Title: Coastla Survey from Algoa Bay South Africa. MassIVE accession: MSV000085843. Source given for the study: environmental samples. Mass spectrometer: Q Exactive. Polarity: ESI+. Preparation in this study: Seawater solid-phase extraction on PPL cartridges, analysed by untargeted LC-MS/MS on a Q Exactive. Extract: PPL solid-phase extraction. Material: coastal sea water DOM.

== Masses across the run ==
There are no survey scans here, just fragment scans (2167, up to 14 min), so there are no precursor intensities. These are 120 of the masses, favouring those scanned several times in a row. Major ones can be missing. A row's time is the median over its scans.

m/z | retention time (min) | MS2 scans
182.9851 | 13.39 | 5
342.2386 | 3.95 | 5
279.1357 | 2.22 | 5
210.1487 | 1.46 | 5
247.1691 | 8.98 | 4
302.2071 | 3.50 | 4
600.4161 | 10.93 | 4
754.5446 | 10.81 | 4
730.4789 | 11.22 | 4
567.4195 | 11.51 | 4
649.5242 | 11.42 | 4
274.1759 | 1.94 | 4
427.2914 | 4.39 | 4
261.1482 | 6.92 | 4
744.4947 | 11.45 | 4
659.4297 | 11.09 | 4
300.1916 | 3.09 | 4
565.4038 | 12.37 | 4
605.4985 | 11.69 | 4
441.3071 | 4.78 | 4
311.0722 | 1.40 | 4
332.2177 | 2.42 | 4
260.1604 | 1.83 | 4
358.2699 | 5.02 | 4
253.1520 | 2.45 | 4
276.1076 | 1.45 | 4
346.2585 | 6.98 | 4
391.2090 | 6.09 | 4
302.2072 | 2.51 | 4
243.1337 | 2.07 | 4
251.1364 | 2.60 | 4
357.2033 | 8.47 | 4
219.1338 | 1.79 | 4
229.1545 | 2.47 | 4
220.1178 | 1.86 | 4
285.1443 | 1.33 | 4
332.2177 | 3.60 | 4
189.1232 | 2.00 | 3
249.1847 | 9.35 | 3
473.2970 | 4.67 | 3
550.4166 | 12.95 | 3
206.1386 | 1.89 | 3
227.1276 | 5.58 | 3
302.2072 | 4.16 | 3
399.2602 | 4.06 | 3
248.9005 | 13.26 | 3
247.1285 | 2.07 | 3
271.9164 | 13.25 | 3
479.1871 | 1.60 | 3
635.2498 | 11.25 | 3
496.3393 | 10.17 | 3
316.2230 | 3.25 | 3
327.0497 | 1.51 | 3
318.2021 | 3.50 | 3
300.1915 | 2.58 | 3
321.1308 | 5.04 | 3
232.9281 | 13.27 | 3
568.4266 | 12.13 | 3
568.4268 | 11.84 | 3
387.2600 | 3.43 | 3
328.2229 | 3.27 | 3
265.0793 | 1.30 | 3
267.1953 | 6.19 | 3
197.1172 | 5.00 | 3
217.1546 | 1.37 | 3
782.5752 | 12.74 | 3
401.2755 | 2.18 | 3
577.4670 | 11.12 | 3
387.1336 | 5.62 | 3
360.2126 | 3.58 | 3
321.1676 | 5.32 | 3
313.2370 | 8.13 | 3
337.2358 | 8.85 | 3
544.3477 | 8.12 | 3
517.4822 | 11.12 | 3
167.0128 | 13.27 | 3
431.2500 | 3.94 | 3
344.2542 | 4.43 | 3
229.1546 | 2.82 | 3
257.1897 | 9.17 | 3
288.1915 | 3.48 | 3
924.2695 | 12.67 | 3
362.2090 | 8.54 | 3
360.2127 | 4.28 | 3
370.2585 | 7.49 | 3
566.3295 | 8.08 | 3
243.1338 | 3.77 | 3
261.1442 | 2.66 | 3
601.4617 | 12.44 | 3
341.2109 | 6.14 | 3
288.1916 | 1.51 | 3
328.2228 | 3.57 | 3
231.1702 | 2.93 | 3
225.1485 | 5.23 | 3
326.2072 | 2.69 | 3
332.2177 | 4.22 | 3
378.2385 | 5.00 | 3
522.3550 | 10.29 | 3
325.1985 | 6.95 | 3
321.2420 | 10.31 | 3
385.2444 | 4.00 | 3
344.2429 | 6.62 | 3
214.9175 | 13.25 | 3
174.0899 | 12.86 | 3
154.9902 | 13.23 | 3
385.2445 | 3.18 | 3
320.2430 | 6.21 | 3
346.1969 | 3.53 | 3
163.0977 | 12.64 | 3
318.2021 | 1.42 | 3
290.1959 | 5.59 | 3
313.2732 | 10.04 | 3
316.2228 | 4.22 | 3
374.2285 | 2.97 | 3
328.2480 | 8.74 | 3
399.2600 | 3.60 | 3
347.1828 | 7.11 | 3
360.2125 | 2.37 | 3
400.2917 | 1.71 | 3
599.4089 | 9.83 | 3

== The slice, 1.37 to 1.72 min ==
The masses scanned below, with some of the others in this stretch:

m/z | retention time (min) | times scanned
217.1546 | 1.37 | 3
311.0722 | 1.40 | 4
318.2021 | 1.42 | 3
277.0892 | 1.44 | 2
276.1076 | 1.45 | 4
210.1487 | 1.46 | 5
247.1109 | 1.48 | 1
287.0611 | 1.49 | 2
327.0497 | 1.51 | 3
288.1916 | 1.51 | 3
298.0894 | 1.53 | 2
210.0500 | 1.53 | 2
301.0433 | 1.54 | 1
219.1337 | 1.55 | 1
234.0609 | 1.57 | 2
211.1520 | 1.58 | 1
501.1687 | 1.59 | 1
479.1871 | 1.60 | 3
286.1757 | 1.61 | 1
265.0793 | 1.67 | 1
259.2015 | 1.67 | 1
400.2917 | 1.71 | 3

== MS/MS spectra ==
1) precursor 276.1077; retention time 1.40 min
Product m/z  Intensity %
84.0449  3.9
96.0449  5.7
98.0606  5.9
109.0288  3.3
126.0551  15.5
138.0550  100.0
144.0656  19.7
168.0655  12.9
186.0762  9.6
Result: Composition C11H18NO7+; not identified further. Class: Organooxygen compounds.
Assigned peaks:
186.0762 C8H12NO4+
168.0655 C8H10NO3+
144.0656 C6H10NO3+
138.0550 C7H8NO2+
126.0551 C6H8NO2+
98.0606 C5H8NO+
96.0449 C5H6NO+

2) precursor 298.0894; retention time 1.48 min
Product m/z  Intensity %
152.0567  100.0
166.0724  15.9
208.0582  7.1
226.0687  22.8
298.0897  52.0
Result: Composition C11H17NNaO7+; not identified further. A better scan would help confirm this.

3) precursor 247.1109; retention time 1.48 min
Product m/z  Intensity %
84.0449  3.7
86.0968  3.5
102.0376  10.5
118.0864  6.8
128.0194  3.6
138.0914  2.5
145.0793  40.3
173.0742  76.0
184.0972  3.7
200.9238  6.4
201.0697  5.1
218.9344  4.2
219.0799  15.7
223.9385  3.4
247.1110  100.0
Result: C10H19N2O3S+; most likely C10H18N2O3S as [M+H]+. No structure assigned. Class: Carboxylic acids and derivatives.
Assigned peaks:
247.1110 precursor
219.0799 C8H15N2O3S+
201.0697 C8H13N2O2S+
184.0972 C9H14NO3+
173.0742 C7H13N2OS+
145.0793 C6H13N2S+
118.0864 C5H12NO2+
102.0376 C4H8NS+
86.0968 C5H12N+
84.0449 C4H6NO+

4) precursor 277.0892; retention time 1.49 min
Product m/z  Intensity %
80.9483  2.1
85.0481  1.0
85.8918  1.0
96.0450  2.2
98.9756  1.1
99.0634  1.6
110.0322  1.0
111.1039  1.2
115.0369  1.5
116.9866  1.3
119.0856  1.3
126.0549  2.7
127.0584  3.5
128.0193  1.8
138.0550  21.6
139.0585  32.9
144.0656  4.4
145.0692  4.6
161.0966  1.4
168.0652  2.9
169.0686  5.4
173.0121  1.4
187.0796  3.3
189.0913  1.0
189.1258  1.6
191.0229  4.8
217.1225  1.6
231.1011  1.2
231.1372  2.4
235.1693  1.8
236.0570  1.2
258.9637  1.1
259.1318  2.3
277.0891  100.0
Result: By mass alone: 168.0652 C8H10NO3+, 144.0656 C6H10NO3+, 138.0550 C7H8NO2+, 126.0549 C6H8NO2+. No formula scored well. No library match.

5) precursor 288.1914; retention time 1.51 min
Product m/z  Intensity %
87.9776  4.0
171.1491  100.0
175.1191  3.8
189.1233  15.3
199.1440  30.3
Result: C13H26N3O4+; most likely C13H25N3O4 as [M+H]+. No structure assigned.
Candidates for C13H25N3O4 [M+H]+, with the chance of each:
Val-Val-Ala, CC(NC(=O)C(NC(=O)C(N)C(C)C)C(C)C)C(=O)O (19%)
none of these (81%)
Assigned peaks:
199.1440 C10H19N2O2+
189.1233 C8H17N2O3+
171.1491 C9H19N2O+

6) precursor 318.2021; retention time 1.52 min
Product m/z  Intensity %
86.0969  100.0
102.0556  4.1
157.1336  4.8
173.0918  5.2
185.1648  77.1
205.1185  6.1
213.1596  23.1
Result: [M+H]+ of C14H27N3O5; a weak lead is Ile-Ser-Val, CCC(C)C(N)C(=O)NC(CO)C(=O)NC(C(=O)O)C(C)C or something close to it. Class: Polypeptides.
Assigned peaks:
213.1596 C11H21N2O2+
205.1185 C8H17N2O4+
185.1648 C10H21N2O+
173.0918 C7H13N2O3+
157.1336 C8H17N2O+
102.0556 C4H8NO2+
86.0969 C5H12N+

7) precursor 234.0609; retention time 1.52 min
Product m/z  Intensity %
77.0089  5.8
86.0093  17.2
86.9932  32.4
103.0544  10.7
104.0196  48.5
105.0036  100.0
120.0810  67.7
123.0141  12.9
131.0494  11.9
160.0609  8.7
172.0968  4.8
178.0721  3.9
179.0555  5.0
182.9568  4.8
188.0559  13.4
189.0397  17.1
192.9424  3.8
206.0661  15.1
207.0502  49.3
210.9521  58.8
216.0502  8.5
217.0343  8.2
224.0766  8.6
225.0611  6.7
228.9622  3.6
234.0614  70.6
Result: Precursor loses HCN to 207.0502, CO to 206.0661, CH3NO to 189.0397, CH2O2 to 188.0559. By mass alone: 160.0609 C6H10NO4+. No formula scored well. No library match.

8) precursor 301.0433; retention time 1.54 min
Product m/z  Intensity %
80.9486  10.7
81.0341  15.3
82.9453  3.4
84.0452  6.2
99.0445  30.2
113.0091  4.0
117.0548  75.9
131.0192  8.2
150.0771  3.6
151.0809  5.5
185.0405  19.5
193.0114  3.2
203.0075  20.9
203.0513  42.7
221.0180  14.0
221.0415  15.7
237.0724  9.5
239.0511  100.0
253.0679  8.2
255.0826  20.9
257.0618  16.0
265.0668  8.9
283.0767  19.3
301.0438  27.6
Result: By mass alone: 117.0548 C5H9O3+, 99.0445 C5H7O2+, 81.0341 C5H5O+. No formula scored well. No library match.

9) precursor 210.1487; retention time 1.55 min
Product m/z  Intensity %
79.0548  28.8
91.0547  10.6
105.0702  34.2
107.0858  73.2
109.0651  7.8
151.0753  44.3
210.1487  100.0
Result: Composition C12H20NO2+; not identified further.
Assigned peaks:
210.1487 precursor
151.0753 C9H11O2+
109.0651 C7H9O+
107.0858 C8H11+
105.0702 C8H9+
91.0547 C7H7+
79.0548 C6H7+

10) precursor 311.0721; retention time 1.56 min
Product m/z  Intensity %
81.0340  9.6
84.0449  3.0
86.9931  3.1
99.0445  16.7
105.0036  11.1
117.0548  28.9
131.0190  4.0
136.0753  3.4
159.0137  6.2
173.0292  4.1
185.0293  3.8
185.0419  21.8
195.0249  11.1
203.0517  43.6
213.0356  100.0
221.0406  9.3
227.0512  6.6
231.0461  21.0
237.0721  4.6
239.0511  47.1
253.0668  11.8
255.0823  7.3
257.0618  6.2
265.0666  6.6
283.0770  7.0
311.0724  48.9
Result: Formula C9H14N2O10 ([M+H]+), rings plus double bonds: 4. No structure assigned.
Assigned peaks:
311.0724 precursor
283.0770 C8H15N2O9+
265.0666 C8H13N2O8+
257.0618 C6H13N2O9+
255.0823 C7H15N2O8+
253.0668 C7H13N2O8+
239.0511 C6H11N2O8+
237.0721 C7H13N2O7+
231.0461 C4H11N2O9+
227.0512 C5H11N2O8+
221.0406 C6H9N2O7+
213.0356 C4H9N2O8+
203.0517 C3H11N2O8+
195.0249 C4H7N2O7+
117.0548 C5H9O3+
99.0445 C5H7O2+
81.0340 C5H5O+

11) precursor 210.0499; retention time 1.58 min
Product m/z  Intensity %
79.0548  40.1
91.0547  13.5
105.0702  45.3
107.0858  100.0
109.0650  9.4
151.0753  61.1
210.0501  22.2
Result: No formula scored well. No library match.

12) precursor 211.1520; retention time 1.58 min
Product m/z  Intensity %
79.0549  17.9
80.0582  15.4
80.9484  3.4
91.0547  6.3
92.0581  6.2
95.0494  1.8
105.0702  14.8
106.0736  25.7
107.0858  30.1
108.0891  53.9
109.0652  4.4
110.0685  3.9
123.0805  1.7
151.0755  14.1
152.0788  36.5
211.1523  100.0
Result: Composition C12H20NO2+; not identified further. What was isolated is the M+1 isotope of that ion.

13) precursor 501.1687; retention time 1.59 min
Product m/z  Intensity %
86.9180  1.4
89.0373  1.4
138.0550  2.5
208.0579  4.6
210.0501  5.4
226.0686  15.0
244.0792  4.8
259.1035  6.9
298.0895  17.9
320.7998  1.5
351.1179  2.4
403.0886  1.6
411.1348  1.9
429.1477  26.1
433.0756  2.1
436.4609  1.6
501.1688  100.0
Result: [M+Na]+ of C19H30N2O12, probably (NAG)(anNAM)-None, CC(=O)NC1C(OC2C3COC(O3)C(NC(C)=O)C2OC(C)C(=O)O)OC(CO)C(O)C1O.
Candidates for C19H30N2O12 [M+Na]+, with the chance of each:
(NAG)(anNAM)-None, CC(=O)NC1C(OC2C3COC(O3)C(NC(C)=O)C2OC(C)C(=O)O)OC(CO)C(O)C1O (75%)
none of these (25%)
Assigned peaks:
501.1688 precursor
429.1477 C16H26N2NaO10+
403.0886 C16H19O12+
298.0895 C11H17NNaO7+
259.1035 C8H19O9+
244.0792 C8H15NNaO6+
226.0686 C8H13NNaO5+
208.0579 C8H11NNaO4+
138.0550 C7H8NO2+

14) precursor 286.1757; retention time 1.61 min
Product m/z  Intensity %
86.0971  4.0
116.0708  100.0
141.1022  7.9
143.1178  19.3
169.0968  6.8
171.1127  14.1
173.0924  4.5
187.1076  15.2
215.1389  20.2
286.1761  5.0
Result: C13H24N3O4+; most likely C13H23N3O4 as [M+H]+. No structure assigned. Class: Carboxylic acids and derivatives.
Candidates for C13H23N3O4 [M+H]+, with the chance of each:
Gly-Leu-Pro, CC(C)CC(NC(=O)CN)C(=O)N1CCCC1C(=O)O (14%)
Ala-Val-Pro, CC(N)C(=O)NC(C(=O)N1CCCC1C(=O)O)C(C)C (9%)
Gly-Ile-Pro, CCC(C)C(NC(=O)CN)C(=O)N1CCCC1C(=O)O (6%)
CC(C)CC(N)C(=O)NCC(=O)N1CCCC1C(=O)O (6%)
Val-Ala-Pro, CC(NC(=O)C(N)C(C)C)C(=O)N1CCCC1C(=O)O (3%)
none of these (62%)
Assigned peaks:
286.1761 precursor
215.1389 C10H19N2O3+
187.1076 C8H15N2O3+
173.0924 C7H13N2O3+
171.1127 C8H15N2O2+
169.0968 C8H13N2O2+
143.1178 C7H15N2O+
141.1022 C7H13N2O+
116.0708 C5H10NO2+
86.0971 C5H12N+

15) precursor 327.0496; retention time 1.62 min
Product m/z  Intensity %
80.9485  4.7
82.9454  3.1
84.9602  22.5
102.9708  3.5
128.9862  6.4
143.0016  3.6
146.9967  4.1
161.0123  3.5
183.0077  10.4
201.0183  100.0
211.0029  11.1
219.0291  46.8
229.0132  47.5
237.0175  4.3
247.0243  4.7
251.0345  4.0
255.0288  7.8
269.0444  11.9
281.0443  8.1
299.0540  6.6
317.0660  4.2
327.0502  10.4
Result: Reads as metal adduct ion.

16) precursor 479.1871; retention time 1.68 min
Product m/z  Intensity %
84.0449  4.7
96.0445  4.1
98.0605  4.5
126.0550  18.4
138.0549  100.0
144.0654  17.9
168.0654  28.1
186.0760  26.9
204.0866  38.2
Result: Appears at about the same time as scan 13, and together they fit one molecule, C19H30N2O12, as [M+Na]+ there and [M+H]+ here. From this scan alone: Likely (NAG)(NAM)-None, CC(=O)NC1C(OC2C(CO)OC(O)C(NC(C)=O)C2OC(C)C(=O)O)OC(CO)C(O)C1O or a close isomer (C19H32N2O13, [M+H-H2O]+). Class: Organooxygen compounds.
Candidates, with the chance of each:
(NAG)(NAM)-None, CC(=O)NC1C(OC2C(CO)OC(O)C(NC(C)=O)C2OC(C)C(=O)O)OC(CO)C(O)C1O as [M+H-H2O]+ (48%)
(NAG)(anNAM)-None, CC(=O)NC1C(OC2C3COC(O3)C(NC(C)=O)C2OC(C)C(=O)O)OC(CO)C(O)C1O as [M+H]+ (7%)
beta-MurNAc-(1->4)-GlcpNAc, CC(=O)NC1C(O)OC(CO)C(OC2OC(CO)C(O)C(OC(C)C(=O)O)C2NC(C)=O)C1O as [M+H-H2O]+ (7%)
CC(=O)NC1C(OC(=O)C(C)OC2C(O)C(CO)OC(O)C2NC(C)=O)OC(CO)C(O)C1O as [M+H-H2O]+ (3%)
none of these (35%)
Assigned peaks:
204.0866 C8H14NO5+
186.0760 C8H12NO4+
168.0654 C8H10NO3+
144.0654 C6H10NO3+
138.0549 C7H8NO2+
126.0550 C6H8NO2+
98.0605 C5H8NO+
96.0445 C5H6NO+
84.0449 C4H6NO+

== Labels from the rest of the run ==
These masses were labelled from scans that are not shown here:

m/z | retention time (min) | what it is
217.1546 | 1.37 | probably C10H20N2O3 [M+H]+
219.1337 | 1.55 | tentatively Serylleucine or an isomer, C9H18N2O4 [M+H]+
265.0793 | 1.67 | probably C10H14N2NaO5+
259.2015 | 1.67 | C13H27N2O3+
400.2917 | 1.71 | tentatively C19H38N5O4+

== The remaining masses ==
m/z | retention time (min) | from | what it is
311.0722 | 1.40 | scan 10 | probably C9H14N2O10 [M+H]+
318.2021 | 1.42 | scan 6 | tentatively Ile-Ser-Val or an isomer, C14H27N3O5 [M+H]+
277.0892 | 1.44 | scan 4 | unlabelled
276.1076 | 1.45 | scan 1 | C11H18NO7+
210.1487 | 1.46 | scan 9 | C12H20NO2+
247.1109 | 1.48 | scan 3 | probably C10H18N2O3S [M+H]+
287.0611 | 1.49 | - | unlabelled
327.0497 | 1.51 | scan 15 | probably a metal adduct ion
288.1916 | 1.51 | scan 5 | probably C13H25N3O4 [M+H]+
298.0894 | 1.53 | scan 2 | probably C11H17NNaO7+
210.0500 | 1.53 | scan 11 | unlabelled
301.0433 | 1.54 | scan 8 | unlabelled
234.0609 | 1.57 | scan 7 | unlabelled
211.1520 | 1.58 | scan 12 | perhaps an isotope peak of C12H20NO2+
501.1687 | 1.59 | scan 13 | likely (NAG)(anNAM)-None, C19H30N2O12 [M+Na]+
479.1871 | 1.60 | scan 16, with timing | likely (NAG)(NAM)-None or an isomer, C19H32N2O13 [M+H-H2O]+, though it may just be [M+H]+ of the molecule that gives 501.1687 (likely (NAG)(anNAM)-None)
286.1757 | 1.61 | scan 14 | probably C13H23N3O4 [M+H]+